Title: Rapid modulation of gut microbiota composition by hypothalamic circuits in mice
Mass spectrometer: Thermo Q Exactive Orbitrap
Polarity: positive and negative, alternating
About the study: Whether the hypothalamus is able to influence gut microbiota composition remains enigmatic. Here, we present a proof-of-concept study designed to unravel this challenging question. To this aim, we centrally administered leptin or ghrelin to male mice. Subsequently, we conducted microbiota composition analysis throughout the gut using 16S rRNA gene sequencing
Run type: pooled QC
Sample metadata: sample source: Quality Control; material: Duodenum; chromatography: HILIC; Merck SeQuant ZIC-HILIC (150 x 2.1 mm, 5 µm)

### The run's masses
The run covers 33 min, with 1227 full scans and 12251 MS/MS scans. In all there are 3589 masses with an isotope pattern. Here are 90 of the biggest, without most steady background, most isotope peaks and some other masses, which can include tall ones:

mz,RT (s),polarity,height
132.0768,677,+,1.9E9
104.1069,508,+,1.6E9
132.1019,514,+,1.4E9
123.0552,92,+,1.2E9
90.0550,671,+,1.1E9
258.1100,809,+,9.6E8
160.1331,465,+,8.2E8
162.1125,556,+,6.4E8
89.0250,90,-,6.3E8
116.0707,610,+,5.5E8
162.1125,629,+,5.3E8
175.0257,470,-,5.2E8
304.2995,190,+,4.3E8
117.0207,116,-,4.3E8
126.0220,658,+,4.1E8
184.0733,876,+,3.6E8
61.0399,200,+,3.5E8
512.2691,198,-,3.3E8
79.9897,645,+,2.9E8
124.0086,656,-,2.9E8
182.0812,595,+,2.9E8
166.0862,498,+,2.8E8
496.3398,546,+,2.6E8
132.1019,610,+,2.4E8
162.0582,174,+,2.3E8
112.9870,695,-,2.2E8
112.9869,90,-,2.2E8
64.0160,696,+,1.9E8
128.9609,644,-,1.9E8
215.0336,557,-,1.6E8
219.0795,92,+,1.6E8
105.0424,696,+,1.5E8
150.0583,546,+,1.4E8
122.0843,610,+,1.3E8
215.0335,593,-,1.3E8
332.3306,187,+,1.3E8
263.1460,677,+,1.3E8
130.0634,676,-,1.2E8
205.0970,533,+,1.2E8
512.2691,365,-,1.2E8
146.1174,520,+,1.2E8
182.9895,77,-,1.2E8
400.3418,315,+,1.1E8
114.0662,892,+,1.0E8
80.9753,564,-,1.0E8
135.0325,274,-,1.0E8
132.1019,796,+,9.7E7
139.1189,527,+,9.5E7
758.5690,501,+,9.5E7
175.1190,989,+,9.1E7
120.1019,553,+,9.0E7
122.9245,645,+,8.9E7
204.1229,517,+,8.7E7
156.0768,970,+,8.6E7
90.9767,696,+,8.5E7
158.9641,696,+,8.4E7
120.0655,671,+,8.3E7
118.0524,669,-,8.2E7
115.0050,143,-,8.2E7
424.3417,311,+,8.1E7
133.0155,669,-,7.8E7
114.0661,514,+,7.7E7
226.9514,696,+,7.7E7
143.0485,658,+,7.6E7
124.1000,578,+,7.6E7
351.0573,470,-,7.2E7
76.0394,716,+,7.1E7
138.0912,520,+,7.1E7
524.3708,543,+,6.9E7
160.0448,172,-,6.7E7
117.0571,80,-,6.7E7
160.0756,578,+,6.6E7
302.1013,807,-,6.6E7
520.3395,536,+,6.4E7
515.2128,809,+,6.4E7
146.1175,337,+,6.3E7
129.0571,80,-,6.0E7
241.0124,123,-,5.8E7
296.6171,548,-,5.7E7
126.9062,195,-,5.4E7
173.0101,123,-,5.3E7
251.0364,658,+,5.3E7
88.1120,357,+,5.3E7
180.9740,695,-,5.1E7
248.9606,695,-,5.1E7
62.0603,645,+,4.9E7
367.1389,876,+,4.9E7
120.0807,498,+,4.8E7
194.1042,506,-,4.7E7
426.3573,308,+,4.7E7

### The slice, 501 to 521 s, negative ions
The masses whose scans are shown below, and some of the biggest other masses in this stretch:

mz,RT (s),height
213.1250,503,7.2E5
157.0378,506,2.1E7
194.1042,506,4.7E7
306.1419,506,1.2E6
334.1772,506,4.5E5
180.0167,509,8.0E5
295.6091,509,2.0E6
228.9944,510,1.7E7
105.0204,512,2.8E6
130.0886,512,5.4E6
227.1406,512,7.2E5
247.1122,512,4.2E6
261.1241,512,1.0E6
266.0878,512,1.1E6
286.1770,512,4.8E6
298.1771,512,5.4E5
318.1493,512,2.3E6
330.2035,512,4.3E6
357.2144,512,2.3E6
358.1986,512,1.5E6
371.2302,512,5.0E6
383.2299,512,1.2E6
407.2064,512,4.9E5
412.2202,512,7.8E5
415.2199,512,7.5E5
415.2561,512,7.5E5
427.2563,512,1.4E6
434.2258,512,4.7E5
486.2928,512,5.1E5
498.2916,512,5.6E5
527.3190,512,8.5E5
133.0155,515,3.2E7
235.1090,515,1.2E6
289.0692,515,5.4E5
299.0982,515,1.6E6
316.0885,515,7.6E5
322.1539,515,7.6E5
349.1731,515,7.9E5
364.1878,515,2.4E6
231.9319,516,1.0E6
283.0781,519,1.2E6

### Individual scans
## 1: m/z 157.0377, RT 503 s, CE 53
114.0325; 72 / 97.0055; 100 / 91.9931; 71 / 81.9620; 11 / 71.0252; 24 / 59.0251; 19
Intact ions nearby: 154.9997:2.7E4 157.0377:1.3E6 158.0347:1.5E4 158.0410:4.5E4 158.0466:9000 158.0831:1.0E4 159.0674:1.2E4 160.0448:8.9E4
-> Ion formula probably C4H5N4O3-. Much of the strong signal is not assigned to this ion.

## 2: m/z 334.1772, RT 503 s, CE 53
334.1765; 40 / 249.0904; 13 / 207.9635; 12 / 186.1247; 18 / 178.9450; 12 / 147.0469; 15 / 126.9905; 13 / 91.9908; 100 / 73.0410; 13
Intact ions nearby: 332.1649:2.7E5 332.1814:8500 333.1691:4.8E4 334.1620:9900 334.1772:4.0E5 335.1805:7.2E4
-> Candidate ion formulas, none certain: C17H24N3O4- 0.95. Top candidate: [M-H]- of C17H25N3O4. Under C17H24N3O4-: peaks explained: 186.1247 C8H16N3O2-, 73.0410 C2H5N2O-.

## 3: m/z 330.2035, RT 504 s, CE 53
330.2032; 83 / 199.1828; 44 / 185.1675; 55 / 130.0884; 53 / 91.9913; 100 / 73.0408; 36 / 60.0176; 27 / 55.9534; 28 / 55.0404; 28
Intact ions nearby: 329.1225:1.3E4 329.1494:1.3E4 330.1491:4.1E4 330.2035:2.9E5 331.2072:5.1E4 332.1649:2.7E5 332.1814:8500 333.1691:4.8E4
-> Ion formula probably C15H28N3O5-. A better scan would help confirm this.
Candidates for C15H29N3O5 [M-H]-, with the chance of each:
- Ser-Ile-Leu, CCC(C)C(NC(=O)C(N)CO)C(=O)NC(CC(C)C)C(=O)O 11%
- Ser-Ile-Ile, CCC(C)C(NC(=O)C(NC(=O)C(N)CO)C(C)CC)C(=O)O 6%
- Thr-Val-Leu, CC(C)CC(NC(=O)C(NC(=O)C(N)C(C)O)C(C)C)C(=O)O 5%
- Ser-Leu-Leu, CC(C)CC(NC(=O)C(CC(C)C)NC(=O)C(N)CO)C(=O)O 5%
- Ile-Ser-Ile, CCC(C)C(N)C(=O)NC(CO)C(=O)NC(C(=O)O)C(C)CC 4%
- something else 69%
Peaks:
- 330.2032 = C15H28N3O5- (precursor)
- 199.1828 = C11H23N2O-
- 130.0884 = C6H12NO2-
- 73.0408 = C2H5N2O-

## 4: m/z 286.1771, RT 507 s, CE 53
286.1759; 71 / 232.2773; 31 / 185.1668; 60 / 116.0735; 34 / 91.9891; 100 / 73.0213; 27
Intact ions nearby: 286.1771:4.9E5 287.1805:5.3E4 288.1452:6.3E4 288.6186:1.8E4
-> The ion is C13H24N3O4-. A better scan would help confirm this.

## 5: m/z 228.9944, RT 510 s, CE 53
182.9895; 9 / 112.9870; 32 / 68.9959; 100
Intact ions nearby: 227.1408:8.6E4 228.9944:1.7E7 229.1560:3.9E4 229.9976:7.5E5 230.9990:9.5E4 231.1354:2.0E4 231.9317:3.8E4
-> Ion formula probably C4H3F6O4-.
Peaks:
- 182.9895 = C3HF6O2-
- 68.9959 = CF3-

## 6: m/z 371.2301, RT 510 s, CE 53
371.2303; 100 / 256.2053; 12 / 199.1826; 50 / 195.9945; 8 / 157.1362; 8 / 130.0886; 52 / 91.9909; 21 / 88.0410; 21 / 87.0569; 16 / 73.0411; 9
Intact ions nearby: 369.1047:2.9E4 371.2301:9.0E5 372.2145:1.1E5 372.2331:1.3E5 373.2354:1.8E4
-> C17H31N4O5-; most likely C17H32N4O5 as [M-H]-. No structure assigned.
Peaks:
- 371.2303 = C17H31N4O5- (precursor)
- 199.1826 = C11H23N2O-
- 88.0410 = C3H6NO2-
- 87.0569 = C3H7N2O-
- 73.0411 = C2H5N2O-

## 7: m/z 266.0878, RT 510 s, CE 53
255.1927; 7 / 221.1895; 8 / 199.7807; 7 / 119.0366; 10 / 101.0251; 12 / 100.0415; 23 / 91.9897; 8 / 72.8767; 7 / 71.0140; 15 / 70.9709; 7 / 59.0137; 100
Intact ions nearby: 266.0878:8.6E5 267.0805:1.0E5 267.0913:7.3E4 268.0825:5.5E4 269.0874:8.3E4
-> The ion is C9H16NO8-.
Peaks:
- 101.0251 = C4H5O3-
- 71.0140 = C3H3O2-
- 59.0137 = C2H3O2-

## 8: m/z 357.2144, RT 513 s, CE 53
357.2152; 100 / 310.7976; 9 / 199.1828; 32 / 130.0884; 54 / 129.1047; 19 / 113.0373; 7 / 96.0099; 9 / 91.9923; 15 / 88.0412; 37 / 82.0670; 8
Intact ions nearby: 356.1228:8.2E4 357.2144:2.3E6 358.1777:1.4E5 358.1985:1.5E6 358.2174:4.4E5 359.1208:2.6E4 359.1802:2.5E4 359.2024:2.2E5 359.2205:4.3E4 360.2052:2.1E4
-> C16H29N4O5-; most likely C16H30N4O5 as [M-H]-. No structure assigned.
Candidates for C16H30N4O5 [M-H]-, with the chance of each:
- Asn-Ile-Ile, CCC(C)C(NC(=O)C(NC(=O)C(N)CC(N)=O)C(C)CC)C(=O)O 7%
- Asn-Leu-Leu, CC(C)CC(NC(=O)C(CC(C)C)NC(=O)C(N)CC(N)=O)C(=O)O 4%
- something else 89%
Peaks:
- 357.2152 = C16H29N4O5- (precursor)
- 130.0884 = C6H12NO2-
- 96.0099 = C4H2NO2-
- 88.0412 = C3H6NO2-
- 82.0670 = C5H8N-

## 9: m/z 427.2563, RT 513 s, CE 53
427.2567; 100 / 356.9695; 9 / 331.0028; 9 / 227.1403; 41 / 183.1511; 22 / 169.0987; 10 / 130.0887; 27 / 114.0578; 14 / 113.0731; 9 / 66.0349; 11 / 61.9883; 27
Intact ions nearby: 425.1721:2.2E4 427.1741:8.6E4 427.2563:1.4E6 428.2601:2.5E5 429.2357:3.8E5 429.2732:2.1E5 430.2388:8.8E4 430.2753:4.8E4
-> The ion is C20H35N4O6-.
Peaks:
- 427.2567 = C20H35N4O6- (precursor)
- 227.1403 = C11H19N2O3-
- 183.1511 = C10H19N2O-
- 169.0987 = C8H13N2O2-
- 113.0731 = C5H9N2O-
- 66.0349 = C4H4N-

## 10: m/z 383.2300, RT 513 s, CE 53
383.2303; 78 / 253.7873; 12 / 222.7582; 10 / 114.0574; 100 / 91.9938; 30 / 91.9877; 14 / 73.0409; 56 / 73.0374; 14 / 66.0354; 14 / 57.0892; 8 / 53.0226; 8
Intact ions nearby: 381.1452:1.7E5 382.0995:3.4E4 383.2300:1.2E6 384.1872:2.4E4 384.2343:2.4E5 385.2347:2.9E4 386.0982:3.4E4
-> Ion formula probably C18H31N4O5-. This ion alone may not settle the call.

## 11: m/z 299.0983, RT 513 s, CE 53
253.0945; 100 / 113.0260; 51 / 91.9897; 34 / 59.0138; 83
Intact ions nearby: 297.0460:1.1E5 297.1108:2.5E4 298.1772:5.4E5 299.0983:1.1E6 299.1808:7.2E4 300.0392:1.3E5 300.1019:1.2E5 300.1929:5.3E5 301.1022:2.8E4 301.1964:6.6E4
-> The ion is C10H19O10-. A better scan would help confirm this.

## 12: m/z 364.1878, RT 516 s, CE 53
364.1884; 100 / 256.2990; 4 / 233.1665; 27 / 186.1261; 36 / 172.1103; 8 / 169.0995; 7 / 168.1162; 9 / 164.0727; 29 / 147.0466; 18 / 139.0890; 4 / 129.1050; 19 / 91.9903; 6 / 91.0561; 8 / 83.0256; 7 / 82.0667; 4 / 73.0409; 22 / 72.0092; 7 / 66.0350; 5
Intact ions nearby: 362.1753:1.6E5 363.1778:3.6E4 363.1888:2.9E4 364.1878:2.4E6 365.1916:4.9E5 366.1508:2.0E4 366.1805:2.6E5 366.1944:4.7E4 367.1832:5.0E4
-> C18H26N3O5-; most likely C18H27N3O5 as [M-H]-. No structure assigned.
Candidates for C18H27N3O5 [M-H]-, with the chance of each:
- Ser-Leu-Phe, CC(C)CC(NC(=O)C(N)CO)C(=O)NC(Cc1ccccc1)C(=O)O 17%
- Ser-Ile-Phe, CCC(C)C(NC(=O)C(N)CO)C(=O)NC(Cc1ccccc1)C(=O)O 8%
- something else 75%
Peaks:
- 364.1884 = C18H26N3O5- (precursor)
- 233.1665 = C14H21N2O-
- 164.0727 = C9H10NO2-
- 91.0561 = C7H7-
- 83.0256 = C3H3N2O-
- 82.0667 = C5H8N-
- 73.0409 = C2H5N2O-
- 72.0092 = C2H2NO2-
- 66.0350 = C4H4N-

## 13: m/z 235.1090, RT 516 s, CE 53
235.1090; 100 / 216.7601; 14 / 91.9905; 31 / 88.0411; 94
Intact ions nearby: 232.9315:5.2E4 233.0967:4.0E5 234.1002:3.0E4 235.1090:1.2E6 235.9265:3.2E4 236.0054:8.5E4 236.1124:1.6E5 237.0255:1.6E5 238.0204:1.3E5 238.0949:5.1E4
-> Ion formula probably C12H15N2O3-. A better scan would help confirm this.
Candidates for C12H16N2O3 [M-H]-, with the chance of each:
- 2-[(3,5-dimethylphenyl)carbamoylamino]propanoic acid, Cc1cc(C)cc(NC(=O)NC(C)C(=O)O)c1 7%
- 2-[(3,4-dimethylphenyl)carbamoylamino]propanoic acid, Cc1ccc(NC(=O)NC(C)C(=O)O)cc1C 4%
- 2-[(2,4-dimethylphenyl)carbamoylamino]propanoic acid, Cc1ccc(NC(=O)NC(C)C(=O)O)c(C)c1 4%
- 2-[(2,6-dimethylphenyl)carbamoylamino]propanoic acid, Cc1cccc(C)c1NC(=O)NC(C)C(=O)O 4%
- something else 81%
Peaks:
- 235.1090 = C12H15N2O3- (precursor)
- 88.0411 = C3H6NO2-

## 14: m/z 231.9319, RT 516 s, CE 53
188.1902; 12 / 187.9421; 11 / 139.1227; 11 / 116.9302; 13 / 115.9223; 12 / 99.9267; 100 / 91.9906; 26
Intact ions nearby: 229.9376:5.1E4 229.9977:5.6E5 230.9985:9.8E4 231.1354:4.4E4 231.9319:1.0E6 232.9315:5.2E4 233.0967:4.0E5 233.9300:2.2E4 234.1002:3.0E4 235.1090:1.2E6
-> Likely inorganic or metal-containing ion.

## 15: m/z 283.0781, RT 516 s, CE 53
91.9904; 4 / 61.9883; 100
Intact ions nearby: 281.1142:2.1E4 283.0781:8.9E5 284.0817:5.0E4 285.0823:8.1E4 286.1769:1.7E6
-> Ion formula probably C8H15N2O9-. A better scan would help confirm this.

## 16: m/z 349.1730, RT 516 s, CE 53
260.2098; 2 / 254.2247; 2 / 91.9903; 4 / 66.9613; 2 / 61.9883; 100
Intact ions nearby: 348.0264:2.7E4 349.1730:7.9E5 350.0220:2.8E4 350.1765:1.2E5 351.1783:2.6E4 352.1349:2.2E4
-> Appears at about the same time as scan 4, and together they fit one molecule, C13H25N3O4, as [M-H]- there and [M+NO3]- here. Going by this scan only: Candidate ion formulas, none certain: C13H25N4O7- 0.52.

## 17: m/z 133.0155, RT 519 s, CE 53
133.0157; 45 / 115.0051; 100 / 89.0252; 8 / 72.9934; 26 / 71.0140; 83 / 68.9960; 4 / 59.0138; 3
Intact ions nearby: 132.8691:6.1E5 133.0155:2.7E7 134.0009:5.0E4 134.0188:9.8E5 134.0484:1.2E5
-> Ion formula probably C5HN4O-. A better scan would help confirm this.

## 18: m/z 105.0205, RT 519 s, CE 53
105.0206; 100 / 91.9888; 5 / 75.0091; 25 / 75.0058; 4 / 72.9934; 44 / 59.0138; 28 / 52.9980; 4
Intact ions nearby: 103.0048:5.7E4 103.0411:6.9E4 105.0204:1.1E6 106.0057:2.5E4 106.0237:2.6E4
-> Mass differences fit CH2O to 75.0091, CH4O to 72.9934. Small ions: 75.0091 C2H3O3-, 72.9934 C2HO3-, 59.0138 C2H3O2-.

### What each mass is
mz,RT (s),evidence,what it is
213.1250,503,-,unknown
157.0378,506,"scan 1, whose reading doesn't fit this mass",unknown
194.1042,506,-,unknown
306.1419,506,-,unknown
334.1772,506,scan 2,unknown
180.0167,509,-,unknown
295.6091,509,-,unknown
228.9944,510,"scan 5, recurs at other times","tentatively C4H3F6O4- (perhaps background, or a peak's tail)"
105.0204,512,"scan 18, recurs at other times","unknown (perhaps background, or a peak's tail)"
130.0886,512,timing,probably an in-source fragment of the molecule that gives 330.2035 (tentatively C15H28N3O5-)
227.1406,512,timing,probably an in-source fragment of the molecule that gives 427.2563 (C20H35N4O6-)
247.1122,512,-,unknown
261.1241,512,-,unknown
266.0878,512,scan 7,C9H16NO8-
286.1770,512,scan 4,"probably C13H24N3O4-, which with 322.1539 and 349.1731 fits [M-H]- of C13H25N3O4"
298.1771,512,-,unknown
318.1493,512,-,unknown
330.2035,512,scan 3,tentatively C15H28N3O5-
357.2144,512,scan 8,probably C16H30N4O5 [M-H]-
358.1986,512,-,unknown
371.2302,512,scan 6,probably C17H32N4O5 [M-H]-
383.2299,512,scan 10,tentatively C18H31N4O5-
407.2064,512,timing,probably [M+Cl]- of the molecule that gives 371.2302 (C17H32N4O5)
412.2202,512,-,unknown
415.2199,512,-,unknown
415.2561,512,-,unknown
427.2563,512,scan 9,C20H35N4O6-
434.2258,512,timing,probably [M+NO3]- of the molecule that gives 371.2302 (C17H32N4O5)
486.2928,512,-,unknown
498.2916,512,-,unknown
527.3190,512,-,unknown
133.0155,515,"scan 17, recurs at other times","tentatively C5HN4O- (perhaps background, or a peak's tail)"
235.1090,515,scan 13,tentatively C12H15N2O3-
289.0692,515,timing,probably [M+Cl]- of the molecule that gives 299.0982 (C9H18O8)
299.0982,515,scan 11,"probably C10H19O10-, which with 289.0692 and 316.0885 fits [M+HCOO]- of C9H18O8"
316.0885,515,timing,probably [M+NO3]- of the molecule that gives 299.0982 (C9H18O8)
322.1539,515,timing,probably [M+Cl]- of the molecule that gives 286.1770 (C13H25N3O4)
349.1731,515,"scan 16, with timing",probably [M+NO3]- of the molecule that gives 286.1770 (C13H25N3O4)
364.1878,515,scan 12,probably C18H27N3O5 [M-H]-
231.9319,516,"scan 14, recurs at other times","probably an inorganic or metal-containing ion (perhaps background, or a peak's tail)"
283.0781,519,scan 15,tentatively C8H15N2O9-

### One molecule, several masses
- At 512 s, 3 masses probably come from one molecule, C17H32N4O5: 371.2302 [M-H]-, 407.2064 [M+Cl]- and 434.2258 [M+NO3]-.
- At 512 s, 3 masses probably come from one molecule, C13H25N3O4: 286.1770 [M-H]-, 322.1539 [M+Cl]- and 349.1731 [M+NO3]-.
- At 515 s, 3 masses probably come from one molecule, C9H18O8: 299.0982 [M+HCOO]-, 289.0692 [M+Cl]- and 316.0885 [M+NO3]-.